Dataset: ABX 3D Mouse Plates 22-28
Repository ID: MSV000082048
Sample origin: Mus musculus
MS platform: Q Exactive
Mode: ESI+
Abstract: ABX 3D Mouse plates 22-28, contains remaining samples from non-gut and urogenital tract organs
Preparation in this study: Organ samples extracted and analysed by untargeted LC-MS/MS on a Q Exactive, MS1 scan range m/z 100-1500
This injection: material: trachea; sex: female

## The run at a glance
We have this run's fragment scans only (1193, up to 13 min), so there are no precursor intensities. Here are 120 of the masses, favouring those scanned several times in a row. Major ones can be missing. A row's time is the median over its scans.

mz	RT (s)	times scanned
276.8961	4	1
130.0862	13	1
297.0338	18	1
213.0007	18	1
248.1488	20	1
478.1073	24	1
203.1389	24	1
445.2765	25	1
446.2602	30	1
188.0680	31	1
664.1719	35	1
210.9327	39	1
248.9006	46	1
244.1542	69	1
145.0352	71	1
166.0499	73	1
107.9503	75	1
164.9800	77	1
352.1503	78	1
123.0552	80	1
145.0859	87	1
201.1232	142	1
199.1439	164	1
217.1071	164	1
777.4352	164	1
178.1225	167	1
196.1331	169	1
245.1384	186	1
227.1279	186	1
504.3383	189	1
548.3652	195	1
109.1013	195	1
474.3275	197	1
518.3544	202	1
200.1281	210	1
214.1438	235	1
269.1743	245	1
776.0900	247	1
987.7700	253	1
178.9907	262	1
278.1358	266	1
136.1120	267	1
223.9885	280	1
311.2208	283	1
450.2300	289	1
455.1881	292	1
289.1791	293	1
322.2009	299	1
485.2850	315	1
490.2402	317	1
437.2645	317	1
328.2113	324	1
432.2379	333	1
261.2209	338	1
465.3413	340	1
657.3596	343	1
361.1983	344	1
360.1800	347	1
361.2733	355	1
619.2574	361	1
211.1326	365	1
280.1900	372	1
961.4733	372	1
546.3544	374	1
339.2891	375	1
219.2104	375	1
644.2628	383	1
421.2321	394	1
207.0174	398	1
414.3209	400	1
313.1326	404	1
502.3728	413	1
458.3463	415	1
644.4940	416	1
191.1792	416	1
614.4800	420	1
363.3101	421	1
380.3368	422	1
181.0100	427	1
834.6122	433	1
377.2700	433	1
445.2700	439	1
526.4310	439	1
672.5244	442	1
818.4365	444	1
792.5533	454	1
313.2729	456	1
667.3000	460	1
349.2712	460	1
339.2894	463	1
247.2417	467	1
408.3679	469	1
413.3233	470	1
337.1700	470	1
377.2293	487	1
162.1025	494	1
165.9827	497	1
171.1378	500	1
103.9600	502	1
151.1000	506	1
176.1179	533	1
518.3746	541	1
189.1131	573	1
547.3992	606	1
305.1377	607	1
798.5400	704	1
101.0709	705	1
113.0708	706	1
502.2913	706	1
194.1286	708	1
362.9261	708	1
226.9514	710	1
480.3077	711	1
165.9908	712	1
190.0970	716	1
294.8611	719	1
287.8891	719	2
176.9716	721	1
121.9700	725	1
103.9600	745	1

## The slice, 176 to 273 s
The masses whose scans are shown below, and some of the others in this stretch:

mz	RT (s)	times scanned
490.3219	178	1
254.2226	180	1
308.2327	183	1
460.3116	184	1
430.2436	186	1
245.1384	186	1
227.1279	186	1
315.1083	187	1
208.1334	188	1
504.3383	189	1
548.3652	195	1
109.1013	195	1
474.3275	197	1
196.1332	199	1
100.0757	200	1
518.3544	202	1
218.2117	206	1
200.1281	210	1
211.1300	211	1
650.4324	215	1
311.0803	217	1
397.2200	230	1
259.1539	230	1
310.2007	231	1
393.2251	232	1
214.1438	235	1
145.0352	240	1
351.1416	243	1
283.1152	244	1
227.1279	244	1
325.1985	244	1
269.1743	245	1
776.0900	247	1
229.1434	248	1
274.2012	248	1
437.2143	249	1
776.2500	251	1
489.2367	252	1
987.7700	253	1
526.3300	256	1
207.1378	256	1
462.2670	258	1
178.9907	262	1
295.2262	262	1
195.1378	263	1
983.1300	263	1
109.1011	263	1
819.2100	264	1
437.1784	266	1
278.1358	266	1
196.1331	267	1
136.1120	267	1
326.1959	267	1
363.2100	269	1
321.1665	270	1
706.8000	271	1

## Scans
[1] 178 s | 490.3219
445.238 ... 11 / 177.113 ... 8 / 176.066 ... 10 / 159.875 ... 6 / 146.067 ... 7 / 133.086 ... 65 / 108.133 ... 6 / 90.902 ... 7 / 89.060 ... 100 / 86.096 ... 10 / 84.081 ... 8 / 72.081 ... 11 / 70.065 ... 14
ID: Tentative composition C21H48NO11+. Confidence 0.50.
Peak assignments:
- 89.060 C4H9O2+
- 133.086 C6H13O3+
- 177.113 C8H17O4+

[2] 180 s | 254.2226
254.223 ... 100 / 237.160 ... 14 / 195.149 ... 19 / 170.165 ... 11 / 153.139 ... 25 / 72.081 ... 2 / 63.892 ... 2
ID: Losses from the precursor: C3H9N to 195.149. By mass alone: 170.165 C9H20N3+, 153.139 C9H17N2+, 72.081 C4H10N+.

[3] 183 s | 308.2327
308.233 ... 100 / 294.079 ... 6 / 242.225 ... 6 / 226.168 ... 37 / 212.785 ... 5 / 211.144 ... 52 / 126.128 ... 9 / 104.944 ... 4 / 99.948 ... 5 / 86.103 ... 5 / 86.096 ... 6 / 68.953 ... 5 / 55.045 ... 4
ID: Tentative composition C17H30N3O2+. Another ion of the same compound would help confirm this. Confidence 0.87.
Peak assignments:
- 86.096 C5H12N+
- 126.128 C8H16N+
- 211.144 C11H19N2O2+
- 308.233 precursor

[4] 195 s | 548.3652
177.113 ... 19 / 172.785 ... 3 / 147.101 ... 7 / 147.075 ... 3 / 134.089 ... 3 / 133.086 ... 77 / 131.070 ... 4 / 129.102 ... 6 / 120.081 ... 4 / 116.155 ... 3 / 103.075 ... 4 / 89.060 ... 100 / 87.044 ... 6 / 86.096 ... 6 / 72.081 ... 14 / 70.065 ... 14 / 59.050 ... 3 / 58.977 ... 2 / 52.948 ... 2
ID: Tentative composition C24H54NO12+. Confidence 0.66.
Peak assignments:
- 70.065 C4H8N+
- 72.081 C4H10N+
- 86.096 C5H12N+
- 87.044 C4H7O2+
- 89.060 C4H9O2+
- 103.075 C5H11O2+
- 131.070 C6H11O3+
- 133.086 C6H13O3+
- 147.101 C7H15O3+
- 177.113 C8H17O4+

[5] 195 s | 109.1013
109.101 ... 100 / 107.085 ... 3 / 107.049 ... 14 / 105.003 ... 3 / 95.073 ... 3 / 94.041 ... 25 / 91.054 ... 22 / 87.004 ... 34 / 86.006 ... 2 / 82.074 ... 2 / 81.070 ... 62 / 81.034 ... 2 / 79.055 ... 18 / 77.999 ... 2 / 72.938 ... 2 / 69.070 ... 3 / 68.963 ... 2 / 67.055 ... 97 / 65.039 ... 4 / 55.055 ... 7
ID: Composition C8H13+; not identified further. A better scan would help confirm this. Confidence 0.98.
Peak assignments:
- 55.055 C4H7+
- 65.039 C5H5+
- 67.055 C5H7+
- 79.055 C6H7+
- 81.070 C6H9+
- 109.101 precursor

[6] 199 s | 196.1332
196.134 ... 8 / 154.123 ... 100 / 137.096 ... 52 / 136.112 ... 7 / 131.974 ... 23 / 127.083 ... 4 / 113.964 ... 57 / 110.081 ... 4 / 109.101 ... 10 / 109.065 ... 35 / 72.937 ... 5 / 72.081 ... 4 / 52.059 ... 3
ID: Tentative composition C11H18NO2+. Confidence 0.50.
Peak assignments:
- 109.065 C7H9O+
- 109.101 C8H13+
- 136.112 C9H14N+
- 137.096 C9H13O+
- 154.123 C9H16NO+
- 196.134 precursor

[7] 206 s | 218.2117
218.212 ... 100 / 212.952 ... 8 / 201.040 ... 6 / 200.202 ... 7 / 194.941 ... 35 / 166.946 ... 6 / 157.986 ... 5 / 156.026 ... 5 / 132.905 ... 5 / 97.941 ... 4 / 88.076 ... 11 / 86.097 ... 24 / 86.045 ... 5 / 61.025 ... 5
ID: Composition C12H28NO2+; not identified further. A better scan would help confirm this.

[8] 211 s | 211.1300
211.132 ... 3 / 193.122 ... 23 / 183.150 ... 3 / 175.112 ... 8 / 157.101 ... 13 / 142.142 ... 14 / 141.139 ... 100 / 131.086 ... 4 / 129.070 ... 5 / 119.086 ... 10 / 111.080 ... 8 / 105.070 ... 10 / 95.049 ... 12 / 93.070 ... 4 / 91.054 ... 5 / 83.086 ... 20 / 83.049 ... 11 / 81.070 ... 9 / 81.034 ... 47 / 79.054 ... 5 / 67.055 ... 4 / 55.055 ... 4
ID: By mass alone: 141.139 C8H17N2+, 83.086 C6H11+.

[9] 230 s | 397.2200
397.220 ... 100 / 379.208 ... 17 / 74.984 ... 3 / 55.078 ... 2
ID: Tentative composition C19H34NaO7+. A better scan would help confirm this. Confidence 0.85.
Peak assignments:
- 74.984 C3NaO+
- 379.208 C19H32NaO6+
- 397.220 precursor

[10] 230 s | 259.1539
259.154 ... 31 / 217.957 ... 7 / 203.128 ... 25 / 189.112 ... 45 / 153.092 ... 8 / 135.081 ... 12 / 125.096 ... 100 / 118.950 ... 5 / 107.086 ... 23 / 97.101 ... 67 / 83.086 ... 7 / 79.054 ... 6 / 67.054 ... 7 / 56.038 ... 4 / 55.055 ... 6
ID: Ion C13H23O5+, likely [M+H]+ of C13H22O5; structure open. Confidence 0.85.
Peak assignments:
- 55.055 C4H7+
- 67.054 C5H7+
- 79.054 C6H7+
- 83.086 C6H11+
- 97.101 C7H13+
- 107.086 C8H11+
- 125.096 C8H13O+
- 135.081 C9H11O+
- 153.092 C9H13O2+
- 189.112 C9H17O4+
- 203.128 C10H19O4+
- 259.154 precursor
Candidates for C13H22O5 [M+H]+, with the chance of each:
- COC(=O)CCCCCCCC(=O)OCC1CO1 (in silico): 0.05
- 9-[(3-methyloxiran-2-yl)methoxy]-9-oxononanoic acid, CC1OC1COC(=O)CCCCCCCC(=O)O: 0.04
- 10-(oxiran-2-ylmethoxy)-10-oxodecanoic acid, O=C(O)CCCCCCCCC(=O)OCC1CO1: 0.03
- something else: 0.88

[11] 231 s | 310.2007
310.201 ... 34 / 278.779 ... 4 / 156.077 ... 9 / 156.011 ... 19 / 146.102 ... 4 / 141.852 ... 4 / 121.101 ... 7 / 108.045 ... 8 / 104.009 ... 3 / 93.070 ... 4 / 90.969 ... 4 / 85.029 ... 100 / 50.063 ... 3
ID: Composition C17H28NO4+; not identified further. A better scan would help confirm this. Confidence 0.97.
Peak assignments:
- 85.029 C4H5O2+
- 108.045 C6H6NO+
- 121.101 C9H13+
- 310.201 precursor

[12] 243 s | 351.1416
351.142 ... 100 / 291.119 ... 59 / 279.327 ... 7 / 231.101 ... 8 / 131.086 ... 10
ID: Tentative composition C16H24NaO7+.

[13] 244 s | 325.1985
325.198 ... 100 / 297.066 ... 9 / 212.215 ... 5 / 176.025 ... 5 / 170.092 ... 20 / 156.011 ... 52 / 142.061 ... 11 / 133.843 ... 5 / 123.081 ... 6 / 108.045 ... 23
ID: By mass alone: 170.092 C7H12N3O2+, 142.061 C5H8N3O2+, 123.081 C8H11O+, 108.045 C6H6NO+.

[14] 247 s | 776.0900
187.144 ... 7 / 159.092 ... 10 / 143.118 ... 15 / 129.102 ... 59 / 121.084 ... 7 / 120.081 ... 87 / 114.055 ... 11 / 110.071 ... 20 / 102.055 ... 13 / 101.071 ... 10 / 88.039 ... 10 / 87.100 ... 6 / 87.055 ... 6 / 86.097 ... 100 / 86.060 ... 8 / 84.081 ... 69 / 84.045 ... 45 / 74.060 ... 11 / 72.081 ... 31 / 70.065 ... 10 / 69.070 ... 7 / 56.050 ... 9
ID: By mass alone: 159.092 C10H11N2+, 143.118 C7H15N2O+, 129.102 C6H13N2O+, 120.081 C8H10N+, 114.055 C5H8NO2+, 110.071 C5H8N3+, 102.055 C4H8NO2+, 101.071 C4H9N2O+, 88.039 C3H6NO2+, 87.055 C3H7N2O+, 86.097 C5H12N+, 86.060 C4H8NO+, 84.081 C5H10N+, 84.045 C4H6NO+, 74.060 C3H8NO+, 72.081 C4H10N+, 70.065 C4H8N+, 69.070 C5H9+, 56.050 C3H6N+. Often a marker: 120.081 (phenylalanine immonium), 110.071 (histidine immonium), 86.097 (leucine or isoleucine immonium); isomers are possible.

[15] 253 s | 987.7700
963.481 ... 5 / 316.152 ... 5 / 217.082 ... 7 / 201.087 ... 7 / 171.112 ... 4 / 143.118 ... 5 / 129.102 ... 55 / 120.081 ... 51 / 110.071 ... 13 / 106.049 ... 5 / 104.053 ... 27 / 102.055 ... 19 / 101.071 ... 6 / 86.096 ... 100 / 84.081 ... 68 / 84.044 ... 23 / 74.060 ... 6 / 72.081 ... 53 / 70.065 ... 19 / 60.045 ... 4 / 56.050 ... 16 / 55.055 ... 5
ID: By mass alone: 143.118 C7H15N2O+, 129.102 C6H13N2O+, 120.081 C8H10N+, 110.071 C5H8N3+, 102.055 C4H8NO2+, 101.071 C4H9N2O+, 86.096 C5H12N+, 84.081 C5H10N+, 84.044 C4H6NO+, 74.060 C3H8NO+, 72.081 C4H10N+, 70.065 C4H8N+, 56.050 C3H6N+, 55.055 C4H7+. Often a marker: 120.081 (phenylalanine immonium), 86.096 (leucine or isoleucine immonium), 84.081 (lysine or pipecolate immonium); isomers are possible.

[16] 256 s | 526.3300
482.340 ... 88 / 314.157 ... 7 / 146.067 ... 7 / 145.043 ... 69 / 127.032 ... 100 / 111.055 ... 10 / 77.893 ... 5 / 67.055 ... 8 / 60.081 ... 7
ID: Losses from the precursor: CO2 to 482.340. By mass alone: 111.055 C5H7N2O+, 67.055 C5H7+, 60.081 C3H10N+. Ranked ion formulas (unconfirmed): C27H48N3O5S+, score 0.12.

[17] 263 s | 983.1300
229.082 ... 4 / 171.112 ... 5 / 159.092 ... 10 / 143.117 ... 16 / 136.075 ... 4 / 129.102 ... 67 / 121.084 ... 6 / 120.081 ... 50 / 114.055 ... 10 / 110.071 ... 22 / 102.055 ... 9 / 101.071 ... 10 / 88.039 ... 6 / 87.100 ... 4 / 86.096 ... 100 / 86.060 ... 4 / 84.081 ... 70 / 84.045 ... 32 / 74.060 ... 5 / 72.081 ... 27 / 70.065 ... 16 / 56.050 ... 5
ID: By mass alone: 159.092 C10H11N2+, 129.102 C6H13N2O+, 120.081 C8H10N+, 114.055 C5H8NO2+, 110.071 C5H8N3+, 102.055 C4H8NO2+, 101.071 C4H9N2O+, 88.039 C3H6NO2+, 86.096 C5H12N+, 84.081 C5H10N+, 84.045 C4H6NO+, 72.081 C4H10N+, 70.065 C4H8N+, 56.050 C3H6N+. Often a marker: 120.081 (phenylalanine immonium), 110.071 (histidine immonium), 86.096 (leucine or isoleucine immonium); isomers are possible.

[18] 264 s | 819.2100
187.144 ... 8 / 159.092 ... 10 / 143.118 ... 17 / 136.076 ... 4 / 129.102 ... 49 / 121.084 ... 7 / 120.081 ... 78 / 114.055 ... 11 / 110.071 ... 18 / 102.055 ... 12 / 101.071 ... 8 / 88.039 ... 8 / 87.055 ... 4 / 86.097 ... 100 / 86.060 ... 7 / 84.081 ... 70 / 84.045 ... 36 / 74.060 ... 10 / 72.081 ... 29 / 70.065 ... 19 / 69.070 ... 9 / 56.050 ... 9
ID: By mass alone: 159.092 C10H11N2+, 143.118 C7H15N2O+, 129.102 C6H13N2O+, 120.081 C8H10N+, 114.055 C5H8NO2+, 110.071 C5H8N3+, 102.055 C4H8NO2+, 101.071 C4H9N2O+, 88.039 C3H6NO2+, 86.097 C5H12N+, 86.060 C4H8NO+, 84.081 C5H10N+, 84.045 C4H6NO+, 74.060 C3H8NO+, 72.081 C4H10N+, 70.065 C4H8N+, 69.070 C5H9+, 56.050 C3H6N+. Often a marker: 120.081 (phenylalanine immonium), 110.071 (histidine immonium), 86.097 (leucine or isoleucine immonium); isomers are possible.

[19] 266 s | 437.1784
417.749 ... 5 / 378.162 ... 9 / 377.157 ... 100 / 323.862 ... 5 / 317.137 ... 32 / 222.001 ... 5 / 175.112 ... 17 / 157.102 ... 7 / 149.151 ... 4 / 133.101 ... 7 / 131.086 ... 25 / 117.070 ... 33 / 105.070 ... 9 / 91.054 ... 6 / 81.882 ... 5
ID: Losses from the precursor: C2H4O2 to 377.157. By mass alone: 157.102 C12H13+, 133.101 C10H13+, 131.086 C10H11+, 117.070 C9H9+, 105.070 C8H9+, 91.054 C7H7+. Ranked ion formulas (unconfirmed): C15H34O12P+, score 0.21.

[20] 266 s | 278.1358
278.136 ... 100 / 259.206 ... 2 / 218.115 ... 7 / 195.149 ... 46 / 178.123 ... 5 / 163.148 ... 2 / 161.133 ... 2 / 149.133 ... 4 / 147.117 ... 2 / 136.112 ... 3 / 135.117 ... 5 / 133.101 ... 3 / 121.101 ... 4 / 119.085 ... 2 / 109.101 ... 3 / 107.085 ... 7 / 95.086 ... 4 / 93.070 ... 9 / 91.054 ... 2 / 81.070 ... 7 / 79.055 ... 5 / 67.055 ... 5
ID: Tentative composition C13H21NNaO4+. A better scan would help confirm this. Confidence 0.69.
Peak assignments:
- 67.055 C5H7+
- 79.055 C6H7+
- 81.070 C6H9+
- 91.054 C7H7+
- 93.070 C7H9+
- 95.086 C7H11+
- 107.085 C8H11+
- 109.101 C8H13+
- 119.085 C9H11+
- 121.101 C9H13+
- 133.101 C10H13+
- 135.117 C10H15+
- 136.112 C9H14N+
- 147.117 C11H15+
- 149.133 C11H17+
- 161.133 C12H17+
- 163.148 C12H19+
- 178.123 C11H16NO+
- 218.115 C11H17NNaO2+
- 278.136 precursor

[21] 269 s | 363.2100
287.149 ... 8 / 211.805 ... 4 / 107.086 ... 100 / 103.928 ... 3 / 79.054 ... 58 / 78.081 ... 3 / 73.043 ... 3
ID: Ranked ion formulas (unconfirmed): C28H27+, score 0.60. If C28H27+: assigned product ions: 107.086 C8H11+, 79.054 C6H7+.

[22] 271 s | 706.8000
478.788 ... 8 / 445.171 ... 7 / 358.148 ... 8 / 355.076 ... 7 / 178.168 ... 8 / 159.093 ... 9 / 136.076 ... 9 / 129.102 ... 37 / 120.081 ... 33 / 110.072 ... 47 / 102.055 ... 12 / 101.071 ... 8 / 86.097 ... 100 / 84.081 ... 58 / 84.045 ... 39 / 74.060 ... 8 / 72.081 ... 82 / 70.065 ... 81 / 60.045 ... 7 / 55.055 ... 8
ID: By mass alone: 136.076 C8H10NO+, 129.102 C6H13N2O+, 120.081 C8H10N+, 110.072 C5H8N3+, 102.055 C4H8NO2+, 101.071 C4H9N2O+, 86.097 C5H12N+, 84.081 C5H10N+, 84.045 C4H6NO+, 74.060 C3H8NO+, 72.081 C4H10N+, 70.065 C4H8N+, 55.055 C4H7+. Often a marker: 120.081 (phenylalanine immonium), 110.072 (histidine immonium), 86.097 (leucine or isoleucine immonium); isomers are possible.

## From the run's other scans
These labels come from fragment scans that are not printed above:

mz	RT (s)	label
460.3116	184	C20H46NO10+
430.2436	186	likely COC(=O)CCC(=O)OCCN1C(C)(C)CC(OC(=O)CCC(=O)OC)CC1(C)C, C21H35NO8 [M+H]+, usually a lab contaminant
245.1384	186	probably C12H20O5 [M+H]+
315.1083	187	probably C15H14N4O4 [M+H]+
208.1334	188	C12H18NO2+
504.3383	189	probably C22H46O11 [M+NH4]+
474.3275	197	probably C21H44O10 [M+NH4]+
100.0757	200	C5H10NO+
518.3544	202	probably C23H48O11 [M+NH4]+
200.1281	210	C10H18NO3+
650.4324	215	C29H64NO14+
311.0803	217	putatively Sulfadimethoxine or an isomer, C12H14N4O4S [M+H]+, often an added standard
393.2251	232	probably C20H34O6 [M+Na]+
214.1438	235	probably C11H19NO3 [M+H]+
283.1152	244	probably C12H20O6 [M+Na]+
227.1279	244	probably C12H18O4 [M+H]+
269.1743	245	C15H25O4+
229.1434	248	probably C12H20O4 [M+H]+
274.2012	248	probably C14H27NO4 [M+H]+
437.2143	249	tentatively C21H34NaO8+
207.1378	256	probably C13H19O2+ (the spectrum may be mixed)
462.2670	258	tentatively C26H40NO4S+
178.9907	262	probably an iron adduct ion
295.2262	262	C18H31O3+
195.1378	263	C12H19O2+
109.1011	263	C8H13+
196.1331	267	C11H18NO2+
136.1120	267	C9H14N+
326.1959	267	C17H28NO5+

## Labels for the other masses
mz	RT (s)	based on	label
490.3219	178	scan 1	tentatively C21H48NO11+
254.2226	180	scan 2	unknown
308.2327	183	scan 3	tentatively C17H30N3O2+
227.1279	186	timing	probably [M+H-H2O]+ of the molecule that gives 245.1384 (C12H20O5)
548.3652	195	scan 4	tentatively C24H54NO12+
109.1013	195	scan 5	probably C8H13+
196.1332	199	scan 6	tentatively C11H18NO2+
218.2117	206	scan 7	probably C12H28NO2+
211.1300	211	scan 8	unknown
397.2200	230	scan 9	tentatively C19H34NaO7+
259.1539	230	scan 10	probably C13H22O5 [M+H]+
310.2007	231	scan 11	probably C17H28NO4+
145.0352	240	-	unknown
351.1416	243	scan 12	tentatively C16H24NaO7+
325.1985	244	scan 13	unknown
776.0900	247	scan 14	unknown
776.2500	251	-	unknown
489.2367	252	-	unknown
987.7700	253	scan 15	unknown
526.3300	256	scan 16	unknown
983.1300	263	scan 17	unknown
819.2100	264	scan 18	unknown
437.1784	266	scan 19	unknown
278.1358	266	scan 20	tentatively C13H21NNaO4+
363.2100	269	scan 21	unknown
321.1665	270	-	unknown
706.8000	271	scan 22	unknown

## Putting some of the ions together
- At 186 s, 2 masses probably come from one molecule, C12H20O5: 245.1384 [M+H]+ and 227.1279 [M+H-H2O]+.